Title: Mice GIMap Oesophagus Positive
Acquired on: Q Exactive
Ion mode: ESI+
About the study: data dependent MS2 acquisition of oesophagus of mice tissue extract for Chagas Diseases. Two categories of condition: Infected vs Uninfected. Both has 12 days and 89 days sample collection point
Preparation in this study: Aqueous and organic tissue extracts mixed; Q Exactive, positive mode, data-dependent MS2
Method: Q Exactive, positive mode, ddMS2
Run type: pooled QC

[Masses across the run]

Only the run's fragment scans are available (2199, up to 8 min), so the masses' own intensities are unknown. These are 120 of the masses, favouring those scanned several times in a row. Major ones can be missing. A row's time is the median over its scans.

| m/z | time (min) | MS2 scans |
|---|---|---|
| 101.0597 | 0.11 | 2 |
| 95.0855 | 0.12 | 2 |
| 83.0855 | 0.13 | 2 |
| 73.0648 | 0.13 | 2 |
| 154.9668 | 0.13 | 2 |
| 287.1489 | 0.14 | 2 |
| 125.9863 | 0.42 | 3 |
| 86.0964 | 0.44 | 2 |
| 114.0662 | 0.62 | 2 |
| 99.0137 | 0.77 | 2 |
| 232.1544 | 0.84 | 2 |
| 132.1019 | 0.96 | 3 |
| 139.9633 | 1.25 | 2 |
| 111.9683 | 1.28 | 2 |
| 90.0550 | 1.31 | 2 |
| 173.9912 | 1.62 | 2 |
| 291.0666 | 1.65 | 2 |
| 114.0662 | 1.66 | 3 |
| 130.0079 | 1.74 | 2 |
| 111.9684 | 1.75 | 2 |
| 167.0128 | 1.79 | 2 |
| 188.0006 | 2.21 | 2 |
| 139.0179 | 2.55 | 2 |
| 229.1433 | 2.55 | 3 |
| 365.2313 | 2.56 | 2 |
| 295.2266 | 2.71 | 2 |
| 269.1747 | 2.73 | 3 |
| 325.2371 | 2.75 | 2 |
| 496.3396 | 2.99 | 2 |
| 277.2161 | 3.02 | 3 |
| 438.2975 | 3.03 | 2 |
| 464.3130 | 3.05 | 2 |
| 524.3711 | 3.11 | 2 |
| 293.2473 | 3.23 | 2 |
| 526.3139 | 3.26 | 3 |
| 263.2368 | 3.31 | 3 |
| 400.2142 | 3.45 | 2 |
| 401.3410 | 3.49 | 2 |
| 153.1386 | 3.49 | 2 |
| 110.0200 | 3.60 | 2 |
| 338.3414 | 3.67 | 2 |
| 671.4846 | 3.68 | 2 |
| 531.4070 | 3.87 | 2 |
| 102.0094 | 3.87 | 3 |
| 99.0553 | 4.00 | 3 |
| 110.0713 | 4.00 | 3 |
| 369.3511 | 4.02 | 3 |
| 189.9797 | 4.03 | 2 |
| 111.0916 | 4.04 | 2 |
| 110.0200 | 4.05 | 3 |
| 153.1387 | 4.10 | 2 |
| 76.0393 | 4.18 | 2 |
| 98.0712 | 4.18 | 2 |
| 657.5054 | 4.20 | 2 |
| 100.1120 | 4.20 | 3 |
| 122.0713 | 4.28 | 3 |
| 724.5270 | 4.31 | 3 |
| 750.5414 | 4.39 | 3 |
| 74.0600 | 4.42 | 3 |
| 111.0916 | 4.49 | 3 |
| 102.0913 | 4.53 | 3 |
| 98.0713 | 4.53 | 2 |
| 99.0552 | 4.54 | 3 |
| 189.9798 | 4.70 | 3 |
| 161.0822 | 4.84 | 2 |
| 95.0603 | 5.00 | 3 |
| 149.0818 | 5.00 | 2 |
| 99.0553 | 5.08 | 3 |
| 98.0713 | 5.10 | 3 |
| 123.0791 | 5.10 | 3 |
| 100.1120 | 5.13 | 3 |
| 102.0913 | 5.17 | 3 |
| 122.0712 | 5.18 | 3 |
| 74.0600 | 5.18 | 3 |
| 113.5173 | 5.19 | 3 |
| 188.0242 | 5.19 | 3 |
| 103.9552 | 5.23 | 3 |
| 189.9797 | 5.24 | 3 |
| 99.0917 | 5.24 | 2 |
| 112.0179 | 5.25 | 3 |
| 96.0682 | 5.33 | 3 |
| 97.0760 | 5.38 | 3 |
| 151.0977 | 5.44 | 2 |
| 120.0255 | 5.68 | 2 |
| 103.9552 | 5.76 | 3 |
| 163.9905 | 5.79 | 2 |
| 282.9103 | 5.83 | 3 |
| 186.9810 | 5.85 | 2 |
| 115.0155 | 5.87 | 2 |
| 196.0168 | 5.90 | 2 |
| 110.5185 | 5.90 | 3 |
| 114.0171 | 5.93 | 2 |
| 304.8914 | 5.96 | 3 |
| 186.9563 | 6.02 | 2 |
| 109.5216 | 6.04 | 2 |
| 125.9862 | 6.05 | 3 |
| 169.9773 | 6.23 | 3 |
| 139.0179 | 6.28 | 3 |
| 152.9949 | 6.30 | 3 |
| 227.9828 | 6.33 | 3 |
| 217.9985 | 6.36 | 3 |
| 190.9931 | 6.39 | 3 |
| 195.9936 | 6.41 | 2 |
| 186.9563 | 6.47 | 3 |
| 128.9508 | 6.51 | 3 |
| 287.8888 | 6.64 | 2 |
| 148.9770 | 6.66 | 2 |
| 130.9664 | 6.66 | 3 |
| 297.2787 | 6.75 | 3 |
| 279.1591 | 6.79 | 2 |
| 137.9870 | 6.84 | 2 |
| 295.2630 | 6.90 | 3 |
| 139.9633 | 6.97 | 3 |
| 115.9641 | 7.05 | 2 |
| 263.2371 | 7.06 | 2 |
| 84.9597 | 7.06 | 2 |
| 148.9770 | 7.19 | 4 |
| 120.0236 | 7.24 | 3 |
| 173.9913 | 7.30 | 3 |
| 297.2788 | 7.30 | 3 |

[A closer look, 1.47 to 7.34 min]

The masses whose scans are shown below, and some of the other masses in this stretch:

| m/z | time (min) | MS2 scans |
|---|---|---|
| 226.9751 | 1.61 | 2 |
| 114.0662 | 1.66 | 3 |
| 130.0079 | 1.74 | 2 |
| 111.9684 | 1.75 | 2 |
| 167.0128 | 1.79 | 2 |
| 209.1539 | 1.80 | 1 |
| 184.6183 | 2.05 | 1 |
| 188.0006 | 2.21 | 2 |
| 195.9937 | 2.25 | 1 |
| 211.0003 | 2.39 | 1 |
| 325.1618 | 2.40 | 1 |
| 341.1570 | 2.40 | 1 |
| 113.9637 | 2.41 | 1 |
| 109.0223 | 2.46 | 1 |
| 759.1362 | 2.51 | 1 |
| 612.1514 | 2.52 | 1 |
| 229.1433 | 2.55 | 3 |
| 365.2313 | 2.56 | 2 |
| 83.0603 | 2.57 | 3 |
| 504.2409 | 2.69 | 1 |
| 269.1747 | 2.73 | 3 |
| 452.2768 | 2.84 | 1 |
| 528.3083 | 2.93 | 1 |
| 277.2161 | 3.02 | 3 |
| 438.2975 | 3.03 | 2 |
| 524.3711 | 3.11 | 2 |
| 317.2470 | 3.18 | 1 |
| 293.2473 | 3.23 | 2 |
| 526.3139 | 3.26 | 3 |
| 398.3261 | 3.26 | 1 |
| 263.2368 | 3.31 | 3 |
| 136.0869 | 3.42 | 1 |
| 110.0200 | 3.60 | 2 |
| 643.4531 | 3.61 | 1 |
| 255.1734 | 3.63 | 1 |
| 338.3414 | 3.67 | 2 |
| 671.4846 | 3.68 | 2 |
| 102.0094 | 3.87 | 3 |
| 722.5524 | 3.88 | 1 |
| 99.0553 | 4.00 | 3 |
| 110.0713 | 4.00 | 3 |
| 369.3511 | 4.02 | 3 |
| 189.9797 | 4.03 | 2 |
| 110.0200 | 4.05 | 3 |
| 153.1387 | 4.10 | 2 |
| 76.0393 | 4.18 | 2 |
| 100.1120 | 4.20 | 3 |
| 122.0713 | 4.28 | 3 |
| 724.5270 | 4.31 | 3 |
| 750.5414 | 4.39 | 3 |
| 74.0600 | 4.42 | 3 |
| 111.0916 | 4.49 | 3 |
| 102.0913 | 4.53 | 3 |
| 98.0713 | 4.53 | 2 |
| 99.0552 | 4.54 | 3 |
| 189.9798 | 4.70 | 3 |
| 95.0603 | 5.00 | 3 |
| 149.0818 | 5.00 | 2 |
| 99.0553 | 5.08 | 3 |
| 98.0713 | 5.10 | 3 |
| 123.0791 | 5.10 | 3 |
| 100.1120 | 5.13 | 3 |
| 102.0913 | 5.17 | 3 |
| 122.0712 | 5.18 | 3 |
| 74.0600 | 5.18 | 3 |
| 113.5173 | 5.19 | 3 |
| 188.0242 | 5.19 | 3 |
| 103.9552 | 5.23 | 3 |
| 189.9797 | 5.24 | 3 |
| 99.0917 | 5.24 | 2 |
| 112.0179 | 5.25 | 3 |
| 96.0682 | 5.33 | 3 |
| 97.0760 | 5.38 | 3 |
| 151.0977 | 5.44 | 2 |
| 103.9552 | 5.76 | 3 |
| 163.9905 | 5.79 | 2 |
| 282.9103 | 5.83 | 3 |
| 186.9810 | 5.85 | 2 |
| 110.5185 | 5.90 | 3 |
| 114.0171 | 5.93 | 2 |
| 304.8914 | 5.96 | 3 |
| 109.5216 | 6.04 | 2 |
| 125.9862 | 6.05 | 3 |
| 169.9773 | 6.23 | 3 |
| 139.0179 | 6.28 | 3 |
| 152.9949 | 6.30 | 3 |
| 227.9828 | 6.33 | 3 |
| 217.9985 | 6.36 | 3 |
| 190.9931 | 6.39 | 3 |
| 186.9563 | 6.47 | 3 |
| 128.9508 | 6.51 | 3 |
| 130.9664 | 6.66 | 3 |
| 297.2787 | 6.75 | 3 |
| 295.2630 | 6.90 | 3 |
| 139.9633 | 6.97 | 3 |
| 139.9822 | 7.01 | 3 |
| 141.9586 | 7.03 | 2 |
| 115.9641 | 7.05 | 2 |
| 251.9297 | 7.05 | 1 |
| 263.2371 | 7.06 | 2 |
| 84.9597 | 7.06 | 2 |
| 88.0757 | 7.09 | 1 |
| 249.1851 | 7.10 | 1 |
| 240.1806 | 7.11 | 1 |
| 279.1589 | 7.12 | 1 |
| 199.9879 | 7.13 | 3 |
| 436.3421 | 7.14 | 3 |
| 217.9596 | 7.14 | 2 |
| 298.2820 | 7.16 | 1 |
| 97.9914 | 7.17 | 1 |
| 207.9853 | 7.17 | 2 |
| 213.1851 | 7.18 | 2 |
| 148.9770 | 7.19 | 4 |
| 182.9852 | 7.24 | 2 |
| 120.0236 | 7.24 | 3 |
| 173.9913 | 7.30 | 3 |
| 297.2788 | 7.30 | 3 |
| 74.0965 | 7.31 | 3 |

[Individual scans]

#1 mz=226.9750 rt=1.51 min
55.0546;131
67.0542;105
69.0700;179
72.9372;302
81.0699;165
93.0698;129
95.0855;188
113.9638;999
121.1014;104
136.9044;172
Reads as iron adduct ion (FeC6H7N2O4+).

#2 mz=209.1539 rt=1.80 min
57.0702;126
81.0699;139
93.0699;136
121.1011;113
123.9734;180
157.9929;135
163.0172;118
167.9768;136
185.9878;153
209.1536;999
Composition C13H21O2+; not identified further.
Peaks:
  57.0702 C4H9+
  81.0699 C6H9+
  93.0699 C7H9+
  121.1011 C9H13+
  209.1536 precursor

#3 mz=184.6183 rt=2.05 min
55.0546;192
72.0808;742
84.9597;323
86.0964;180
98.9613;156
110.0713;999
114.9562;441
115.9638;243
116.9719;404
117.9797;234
No confident match or formula.

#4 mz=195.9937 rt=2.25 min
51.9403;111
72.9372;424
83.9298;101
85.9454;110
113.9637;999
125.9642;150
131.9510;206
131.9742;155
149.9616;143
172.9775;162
Likely inorganic or metal-containing ion.

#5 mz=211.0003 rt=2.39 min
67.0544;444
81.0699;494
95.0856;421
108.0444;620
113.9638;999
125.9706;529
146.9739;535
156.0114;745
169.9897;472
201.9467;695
Not annotated.

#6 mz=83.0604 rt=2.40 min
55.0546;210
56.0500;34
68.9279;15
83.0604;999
C4H7N2+; most likely C4H6N2 as [M+H]+. No structure assigned.

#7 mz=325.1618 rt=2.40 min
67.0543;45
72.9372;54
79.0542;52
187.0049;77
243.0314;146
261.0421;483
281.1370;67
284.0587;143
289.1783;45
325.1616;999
Tentative composition C15H26NaO6+. This spectrum alone may not be enough to confirm it.

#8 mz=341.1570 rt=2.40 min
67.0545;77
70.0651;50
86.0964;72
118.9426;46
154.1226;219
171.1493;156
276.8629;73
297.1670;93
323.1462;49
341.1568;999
Losses from the precursor: H2O to 323.1462, CO2 to 297.1670. Candidate ion formulas, none certain: C13H21N6O5+, score 0.66. If right, neutral C13H20N6O5, [M+H]+. Assuming C13H21N6O5+: peaks explained: 323.1462 C13H19N6O4+, 297.1670 C12H21N6O3+, 171.1493 C9H19N2O+, 154.1226 C9H16NO+, 86.0964 C5H12N+, 70.0651 C4H8N+, 67.0545 C5H7+.

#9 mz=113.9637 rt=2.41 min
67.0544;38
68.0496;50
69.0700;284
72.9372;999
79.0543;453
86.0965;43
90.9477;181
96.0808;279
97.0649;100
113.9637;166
Reads as iron adduct ion (FeC2H4NO+).

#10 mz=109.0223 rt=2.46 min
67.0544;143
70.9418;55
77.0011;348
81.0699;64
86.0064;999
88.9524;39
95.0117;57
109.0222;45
No confident match or formula.

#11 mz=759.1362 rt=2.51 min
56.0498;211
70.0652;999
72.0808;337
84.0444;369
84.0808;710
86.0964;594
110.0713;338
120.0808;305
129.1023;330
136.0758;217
Small ions: 136.0758 C8H10NO+, 129.1023 C6H13N2O+, 120.0808 C8H10N+, 110.0713 C5H8N3+, 86.0964 C5H12N+, 84.0808 C5H10N+, 84.0444 C4H6NO+, 72.0808 C4H10N+, 70.0652 C4H8N+, 56.0498 C3H6N+. Candidate ion formulas, none certain: C29H31N2O22+, score 0.20.

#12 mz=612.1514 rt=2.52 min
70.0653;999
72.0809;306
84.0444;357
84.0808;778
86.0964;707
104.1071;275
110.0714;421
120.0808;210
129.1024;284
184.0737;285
Small ions: 129.1024 C6H13N2O+, 120.0808 C8H10N+, 110.0714 C5H8N3+, 104.1071 C5H14NO+, 86.0964 C5H12N+, 84.0808 C5H10N+, 84.0444 C4H6NO+, 72.0809 C4H10N+, 70.0653 C4H8N+. Candidate ion formulas, none certain: C21H30N3O18+, score 0.20.

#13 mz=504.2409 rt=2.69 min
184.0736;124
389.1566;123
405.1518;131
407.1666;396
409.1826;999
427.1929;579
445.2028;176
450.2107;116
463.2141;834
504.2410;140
Losses from the precursor: 3 H2O to 450.2107. Candidate ion formulas, none certain: C27H38NO6S+, score 0.60; C21H39NNaO11+, score 0.38. Assuming C27H38NO6S+: peaks explained: 463.2141 C25H35O6S+, 450.2107 C27H32NO3S+, 445.2028 C25H33O5S+, 427.1929 C25H31O4S+, 409.1826 C25H29O3S+, 407.1666 C25H27O3S+, 405.1518 C25H25O3S+, 389.1566 C25H25O2S+.

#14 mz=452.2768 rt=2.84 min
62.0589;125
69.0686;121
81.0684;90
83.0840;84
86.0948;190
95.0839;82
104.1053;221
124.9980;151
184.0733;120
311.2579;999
Composition C21H43NO7P+; not identified further. Class: Glycerophospholipids. A better scan would help confirm this.
Peaks:
  184.0733 C5H15NO4P+
  311.2579 C19H35O3+

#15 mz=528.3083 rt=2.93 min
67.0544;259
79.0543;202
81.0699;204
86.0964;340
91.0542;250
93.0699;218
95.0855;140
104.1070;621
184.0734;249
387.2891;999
Tentative composition C27H47NO7P+.
Peaks:
  67.0544 C5H7+
  79.0543 C6H7+
  81.0699 C6H9+
  86.0964 C5H12N+
  91.0542 C7H7+
  93.0699 C7H9+
  95.0855 C7H11+
  104.1070 C5H14NO+
  184.0734 C5H15NO4P+
  387.2891 C25H39O3+

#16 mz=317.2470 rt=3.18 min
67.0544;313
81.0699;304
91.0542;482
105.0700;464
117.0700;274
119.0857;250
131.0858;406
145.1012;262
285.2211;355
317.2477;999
Losses from the precursor: CH4O to 285.2211. Small ions: 145.1012 C11H13+, 131.0858 C10H11+, 119.0857 C9H11+, 117.0700 C9H9+, 105.0700 C8H9+, 91.0542 C7H7+, 81.0699 C6H9+, 67.0544 C5H7+.

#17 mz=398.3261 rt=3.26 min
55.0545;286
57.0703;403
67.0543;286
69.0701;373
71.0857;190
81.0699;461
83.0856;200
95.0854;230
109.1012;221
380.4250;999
Tentative composition C23H44NO4+.
Peaks:
  55.0545 C4H7+
  57.0703 C4H9+
  67.0543 C5H7+
  69.0701 C5H9+
  71.0857 C5H11+
  81.0699 C6H9+
  83.0856 C6H11+
  95.0854 C7H11+
  109.1012 C8H13+

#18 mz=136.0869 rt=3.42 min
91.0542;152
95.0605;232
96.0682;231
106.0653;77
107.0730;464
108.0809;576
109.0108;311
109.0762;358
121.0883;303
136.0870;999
Composition C7H10N3+; not identified further.

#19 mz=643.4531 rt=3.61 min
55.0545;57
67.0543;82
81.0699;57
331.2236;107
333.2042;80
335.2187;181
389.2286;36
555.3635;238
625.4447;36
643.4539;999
Small ions: 81.0699 C6H9+, 67.0543 C5H7+, 55.0545 C4H7+. Candidate ion formulas, none certain: C37H64NaO7+, score 0.17.

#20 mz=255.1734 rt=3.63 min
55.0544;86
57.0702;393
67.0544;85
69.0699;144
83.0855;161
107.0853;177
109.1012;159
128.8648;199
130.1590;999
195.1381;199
Small ions: 130.1590 C8H20N+, 109.1012 C8H13+, 107.0853 C8H11+, 83.0855 C6H11+, 69.0699 C5H9+, 67.0544 C5H7+, 57.0702 C4H9+, 55.0544 C4H7+.

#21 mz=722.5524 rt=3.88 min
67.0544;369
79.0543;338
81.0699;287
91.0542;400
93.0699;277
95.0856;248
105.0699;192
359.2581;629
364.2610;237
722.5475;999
Candidate ion formulas, none certain: C37H76N3O10+, score 0.68. Assuming C37H76N3O10+: assigned ions: 359.2581 C23H35O3+, 105.0699 C8H9+, 95.0856 C7H11+, 93.0699 C7H9+, 91.0542 C7H7+, 81.0699 C6H9+, 79.0543 C6H7+, 67.0544 C5H7+.

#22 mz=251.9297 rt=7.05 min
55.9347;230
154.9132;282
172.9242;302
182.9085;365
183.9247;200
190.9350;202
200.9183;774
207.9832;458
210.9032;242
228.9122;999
Likely inorganic or metal-containing ion.

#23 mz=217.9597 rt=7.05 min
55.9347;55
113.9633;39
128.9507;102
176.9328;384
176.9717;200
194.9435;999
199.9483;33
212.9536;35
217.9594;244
Likely inorganic or metal-containing ion.

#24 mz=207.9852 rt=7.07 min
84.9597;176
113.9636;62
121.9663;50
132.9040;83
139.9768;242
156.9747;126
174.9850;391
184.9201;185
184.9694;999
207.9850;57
Likely inorganic or metal-containing ion.

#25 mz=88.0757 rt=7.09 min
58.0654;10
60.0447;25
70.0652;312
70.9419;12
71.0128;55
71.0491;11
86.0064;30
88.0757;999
C4H10NO+; most likely C4H9NO as [M+H]+. No structure assigned.
Chance of each structure for C4H9NO [M+H]+:
  2-methylazetidin-2-ol, CC1(O)CCN1 4%
  3-aminobut-3-en-2-ol, C=C(N)C(C)O 4%
  1-imino-2-methylpropan-2-ol, CC(C)(O)C=N 3%
  none of these 89%
Peaks:
  60.0447 C2H6NO+
  70.0652 C4H8N+
  88.0757 precursor

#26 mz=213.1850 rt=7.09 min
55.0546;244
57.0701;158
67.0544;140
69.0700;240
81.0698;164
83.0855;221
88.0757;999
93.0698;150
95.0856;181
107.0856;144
Composition C13H25O2+; not identified further.
Peaks:
  55.0546 C4H7+
  57.0701 C4H9+
  67.0544 C5H7+
  69.0700 C5H9+
  81.0698 C6H9+
  83.0855 C6H11+
  93.0698 C7H9+
  95.0856 C7H11+
  107.0856 C8H11+

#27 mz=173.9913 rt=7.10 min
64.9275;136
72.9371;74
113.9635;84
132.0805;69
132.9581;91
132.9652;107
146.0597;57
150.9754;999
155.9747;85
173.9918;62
Likely inorganic or metal-containing ion.

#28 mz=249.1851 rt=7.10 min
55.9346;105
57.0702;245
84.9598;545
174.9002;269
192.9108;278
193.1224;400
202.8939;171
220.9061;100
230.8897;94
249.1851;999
Tentative composition C16H25O2+.

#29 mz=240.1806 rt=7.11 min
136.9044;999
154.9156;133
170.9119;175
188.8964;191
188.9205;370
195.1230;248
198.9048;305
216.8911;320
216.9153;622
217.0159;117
Tentative composition C10H26NO5+. This spectrum alone may not be enough to confirm it. Some main peaks are unassigned, so the spectrum may be mixed.

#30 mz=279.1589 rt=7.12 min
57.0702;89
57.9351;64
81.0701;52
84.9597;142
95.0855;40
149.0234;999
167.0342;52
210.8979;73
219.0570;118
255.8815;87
C16H23O4+; most likely C16H22O4 as [M+H]+. No structure assigned. Class: Benzene and substituted derivatives.
Peaks:
  57.0702 C4H9+
  81.0701 C6H9+
  95.0855 C7H11+
  149.0234 C8H5O3+
  167.0342 C8H7O4+

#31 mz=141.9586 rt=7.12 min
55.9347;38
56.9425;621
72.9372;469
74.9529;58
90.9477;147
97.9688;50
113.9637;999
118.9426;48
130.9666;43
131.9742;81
Likely inorganic or metal-containing ion.

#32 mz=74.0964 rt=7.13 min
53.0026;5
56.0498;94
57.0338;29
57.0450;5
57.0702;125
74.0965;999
Composition C4H12N+; not identified further.
Peaks:
  57.0702 C4H9+
  74.0965 precursor

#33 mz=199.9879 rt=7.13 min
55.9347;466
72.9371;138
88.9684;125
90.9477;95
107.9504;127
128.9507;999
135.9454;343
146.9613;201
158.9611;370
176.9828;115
Likely inorganic or metal-containing ion.

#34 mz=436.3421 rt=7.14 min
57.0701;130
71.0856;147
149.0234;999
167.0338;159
C26H46NO4+; most likely C26H42O4 as [M+NH4]+. No structure assigned.
Chance of each structure for C26H42O4 [M+NH4]+:
  Dinonyl phthalate, CCCCCCCCCOC(=O)c1ccccc1C(=O)OCCCCCCCCC 11%
  Octyl decyl phthalate, CCCCCCCCCCOC(=O)c1ccccc1C(=O)OCCCCCCCC 5%
  1-O-heptyl 2-O-undecyl benzene-1,2-dicarboxylate, CCCCCCCCCCCOC(=O)c1ccccc1C(=O)OCCCCCCC 4%
  bis(2-ethylheptyl) benzene-1,2-dicarboxylate, CCCCCC(CC)COC(=O)c1ccccc1C(=O)OCC(CC)CCCCC 3%
  none of these 77%
Peaks:
  57.0701 C4H9+
  71.0856 C5H11+
  149.0234 C8H5O3+
  167.0338 C8H7O4+

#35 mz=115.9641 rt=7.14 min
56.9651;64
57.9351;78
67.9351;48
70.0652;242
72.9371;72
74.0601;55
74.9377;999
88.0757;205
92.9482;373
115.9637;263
Reads as nickel adduct ion (NiC2H4NO+).

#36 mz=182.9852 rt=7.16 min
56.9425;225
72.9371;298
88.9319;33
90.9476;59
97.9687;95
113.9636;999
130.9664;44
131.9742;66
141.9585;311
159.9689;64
Likely inorganic or metal-containing ion.

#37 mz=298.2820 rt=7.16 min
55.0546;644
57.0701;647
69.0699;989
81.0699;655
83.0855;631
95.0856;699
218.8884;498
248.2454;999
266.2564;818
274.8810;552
Composition C19H37O2+; not identified further. What was isolated is the M+1 isotope of that ion.

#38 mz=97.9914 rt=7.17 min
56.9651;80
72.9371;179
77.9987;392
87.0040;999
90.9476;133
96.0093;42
Reads as magnesium adduct ion (MgC2H4NS+).

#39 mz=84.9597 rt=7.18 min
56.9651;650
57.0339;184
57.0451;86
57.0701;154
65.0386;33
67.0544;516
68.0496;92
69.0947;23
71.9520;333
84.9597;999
Losses from the precursor: CO to 56.9651.

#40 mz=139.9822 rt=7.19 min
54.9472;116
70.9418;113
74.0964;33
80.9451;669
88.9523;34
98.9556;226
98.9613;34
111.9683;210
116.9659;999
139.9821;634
Likely inorganic or metal-containing ion.

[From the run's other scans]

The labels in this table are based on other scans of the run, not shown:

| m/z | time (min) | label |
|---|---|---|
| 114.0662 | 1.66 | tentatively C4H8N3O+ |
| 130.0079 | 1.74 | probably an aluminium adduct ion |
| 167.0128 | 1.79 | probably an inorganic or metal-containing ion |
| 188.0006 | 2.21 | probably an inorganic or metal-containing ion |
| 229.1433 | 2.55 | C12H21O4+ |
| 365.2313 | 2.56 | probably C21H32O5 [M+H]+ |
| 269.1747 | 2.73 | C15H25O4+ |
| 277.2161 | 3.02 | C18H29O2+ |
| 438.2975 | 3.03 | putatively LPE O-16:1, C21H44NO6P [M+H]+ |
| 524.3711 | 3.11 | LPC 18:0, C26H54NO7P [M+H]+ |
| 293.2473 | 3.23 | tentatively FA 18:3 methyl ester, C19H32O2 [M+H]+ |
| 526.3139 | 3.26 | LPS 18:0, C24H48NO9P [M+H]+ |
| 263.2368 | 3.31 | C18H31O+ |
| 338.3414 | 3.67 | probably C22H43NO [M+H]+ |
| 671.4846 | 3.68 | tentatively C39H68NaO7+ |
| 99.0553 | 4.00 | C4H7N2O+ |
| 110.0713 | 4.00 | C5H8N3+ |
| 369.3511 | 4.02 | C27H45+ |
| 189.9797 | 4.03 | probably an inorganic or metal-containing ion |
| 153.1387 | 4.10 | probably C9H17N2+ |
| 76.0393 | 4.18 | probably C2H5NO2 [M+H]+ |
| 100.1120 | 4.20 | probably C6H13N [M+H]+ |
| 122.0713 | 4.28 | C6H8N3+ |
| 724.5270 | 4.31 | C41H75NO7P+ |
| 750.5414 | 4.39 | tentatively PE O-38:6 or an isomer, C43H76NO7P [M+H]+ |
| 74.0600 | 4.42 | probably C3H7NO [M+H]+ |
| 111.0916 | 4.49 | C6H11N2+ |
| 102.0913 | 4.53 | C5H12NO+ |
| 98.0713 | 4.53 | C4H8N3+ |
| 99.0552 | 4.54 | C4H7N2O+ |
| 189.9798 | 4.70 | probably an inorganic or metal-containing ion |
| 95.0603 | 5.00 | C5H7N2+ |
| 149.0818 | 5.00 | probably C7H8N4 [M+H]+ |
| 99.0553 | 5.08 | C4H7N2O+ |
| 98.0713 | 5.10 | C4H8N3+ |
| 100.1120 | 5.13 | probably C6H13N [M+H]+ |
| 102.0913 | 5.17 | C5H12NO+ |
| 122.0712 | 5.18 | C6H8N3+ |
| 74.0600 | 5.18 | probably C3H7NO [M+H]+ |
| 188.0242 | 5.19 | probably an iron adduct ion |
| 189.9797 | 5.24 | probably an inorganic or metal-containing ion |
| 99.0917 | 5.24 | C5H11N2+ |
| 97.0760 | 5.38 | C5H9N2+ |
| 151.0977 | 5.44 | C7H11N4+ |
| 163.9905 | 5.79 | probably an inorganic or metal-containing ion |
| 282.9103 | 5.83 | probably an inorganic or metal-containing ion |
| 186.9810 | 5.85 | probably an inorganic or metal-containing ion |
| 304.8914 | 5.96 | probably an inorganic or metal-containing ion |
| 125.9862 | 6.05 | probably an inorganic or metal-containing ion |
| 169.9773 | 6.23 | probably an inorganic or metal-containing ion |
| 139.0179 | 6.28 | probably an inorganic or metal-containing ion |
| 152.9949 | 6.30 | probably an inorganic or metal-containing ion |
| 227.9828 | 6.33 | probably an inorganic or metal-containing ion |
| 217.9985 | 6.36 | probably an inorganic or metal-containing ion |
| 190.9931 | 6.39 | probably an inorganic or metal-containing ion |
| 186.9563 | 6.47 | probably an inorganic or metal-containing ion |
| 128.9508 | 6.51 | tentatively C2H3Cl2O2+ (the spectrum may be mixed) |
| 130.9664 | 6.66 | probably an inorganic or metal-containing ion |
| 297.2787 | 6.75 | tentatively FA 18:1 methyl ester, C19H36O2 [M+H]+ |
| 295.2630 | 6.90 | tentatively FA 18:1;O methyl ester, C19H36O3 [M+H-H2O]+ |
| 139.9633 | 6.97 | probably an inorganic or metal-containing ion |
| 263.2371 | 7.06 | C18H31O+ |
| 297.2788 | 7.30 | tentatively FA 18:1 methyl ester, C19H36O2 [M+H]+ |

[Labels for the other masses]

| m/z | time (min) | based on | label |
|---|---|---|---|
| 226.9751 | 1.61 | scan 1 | probably an iron adduct ion |
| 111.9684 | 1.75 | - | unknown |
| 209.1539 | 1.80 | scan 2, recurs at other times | C13H21O2+ (perhaps background, or a peak's tail) |
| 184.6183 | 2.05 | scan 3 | unknown |
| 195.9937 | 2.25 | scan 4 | probably an inorganic or metal-containing ion |
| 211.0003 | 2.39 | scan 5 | unknown |
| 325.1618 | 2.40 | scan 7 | tentatively C15H26NaO6+ |
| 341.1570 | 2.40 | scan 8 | unknown |
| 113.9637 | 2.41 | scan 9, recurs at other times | probably an iron adduct ion (perhaps background, or a peak's tail) |
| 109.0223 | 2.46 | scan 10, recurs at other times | unknown (perhaps background, or a peak's tail) |
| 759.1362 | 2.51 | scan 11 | unknown |
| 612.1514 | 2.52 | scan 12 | unknown |
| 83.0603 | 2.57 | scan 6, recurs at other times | probably C4H6N2 [M+H]+ (perhaps background, or a peak's tail) |
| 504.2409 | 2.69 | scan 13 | unknown |
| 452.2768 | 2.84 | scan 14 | probably C21H43NO7P+ |
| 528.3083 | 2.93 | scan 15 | tentatively C27H47NO7P+ |
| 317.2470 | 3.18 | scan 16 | unknown |
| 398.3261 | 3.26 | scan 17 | tentatively C23H44NO4+ |
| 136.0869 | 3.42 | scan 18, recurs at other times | probably C7H10N3+ (perhaps background, or a peak's tail) |
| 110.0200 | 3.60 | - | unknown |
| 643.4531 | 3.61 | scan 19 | unknown |
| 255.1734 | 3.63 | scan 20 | unknown |
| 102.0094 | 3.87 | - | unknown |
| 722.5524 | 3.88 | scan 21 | unknown |
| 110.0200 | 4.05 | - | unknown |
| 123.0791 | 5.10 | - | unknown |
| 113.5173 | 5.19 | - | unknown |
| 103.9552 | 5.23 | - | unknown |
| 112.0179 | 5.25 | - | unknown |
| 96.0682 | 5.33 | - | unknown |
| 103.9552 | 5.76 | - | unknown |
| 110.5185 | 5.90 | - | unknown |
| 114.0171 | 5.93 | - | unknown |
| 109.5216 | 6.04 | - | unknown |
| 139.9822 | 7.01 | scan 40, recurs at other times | probably an inorganic or metal-containing ion (perhaps background, or a peak's tail) |
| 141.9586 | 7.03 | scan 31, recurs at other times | probably an inorganic or metal-containing ion (perhaps background, or a peak's tail) |
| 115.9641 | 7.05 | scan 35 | probably a nickel adduct ion |
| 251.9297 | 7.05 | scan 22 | probably an inorganic or metal-containing ion |
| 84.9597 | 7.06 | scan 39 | unknown |
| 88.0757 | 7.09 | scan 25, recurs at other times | probably C4H9NO [M+H]+ (perhaps background, or a peak's tail) |
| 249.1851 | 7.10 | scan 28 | tentatively C16H25O2+ |
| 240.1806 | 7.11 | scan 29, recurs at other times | tentatively C10H26NO5+ (the spectrum may be mixed) (perhaps background, or a peak's tail) |
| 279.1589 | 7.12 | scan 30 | probably C16H22O4 [M+H]+ |
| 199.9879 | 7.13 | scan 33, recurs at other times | probably an inorganic or metal-containing ion (perhaps background, or a peak's tail) |
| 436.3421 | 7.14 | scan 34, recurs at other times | probably C26H42O4 [M+NH4]+ (perhaps background, or a peak's tail) |
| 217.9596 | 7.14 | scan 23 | probably an inorganic or metal-containing ion |
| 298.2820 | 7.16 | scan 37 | perhaps an isotope peak of C19H37O2+ |
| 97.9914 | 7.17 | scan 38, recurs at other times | probably a magnesium adduct ion (perhaps background, or a peak's tail) |
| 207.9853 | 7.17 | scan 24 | probably an inorganic or metal-containing ion |
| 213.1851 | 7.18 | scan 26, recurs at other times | C13H25O2+ (perhaps background, or a peak's tail) |
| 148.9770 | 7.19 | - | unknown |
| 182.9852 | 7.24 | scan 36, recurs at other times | probably an inorganic or metal-containing ion (perhaps background, or a peak's tail) |
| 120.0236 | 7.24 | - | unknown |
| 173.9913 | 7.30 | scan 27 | probably an inorganic or metal-containing ion |
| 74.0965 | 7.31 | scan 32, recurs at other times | C4H12N+ (perhaps background, or a peak's tail) |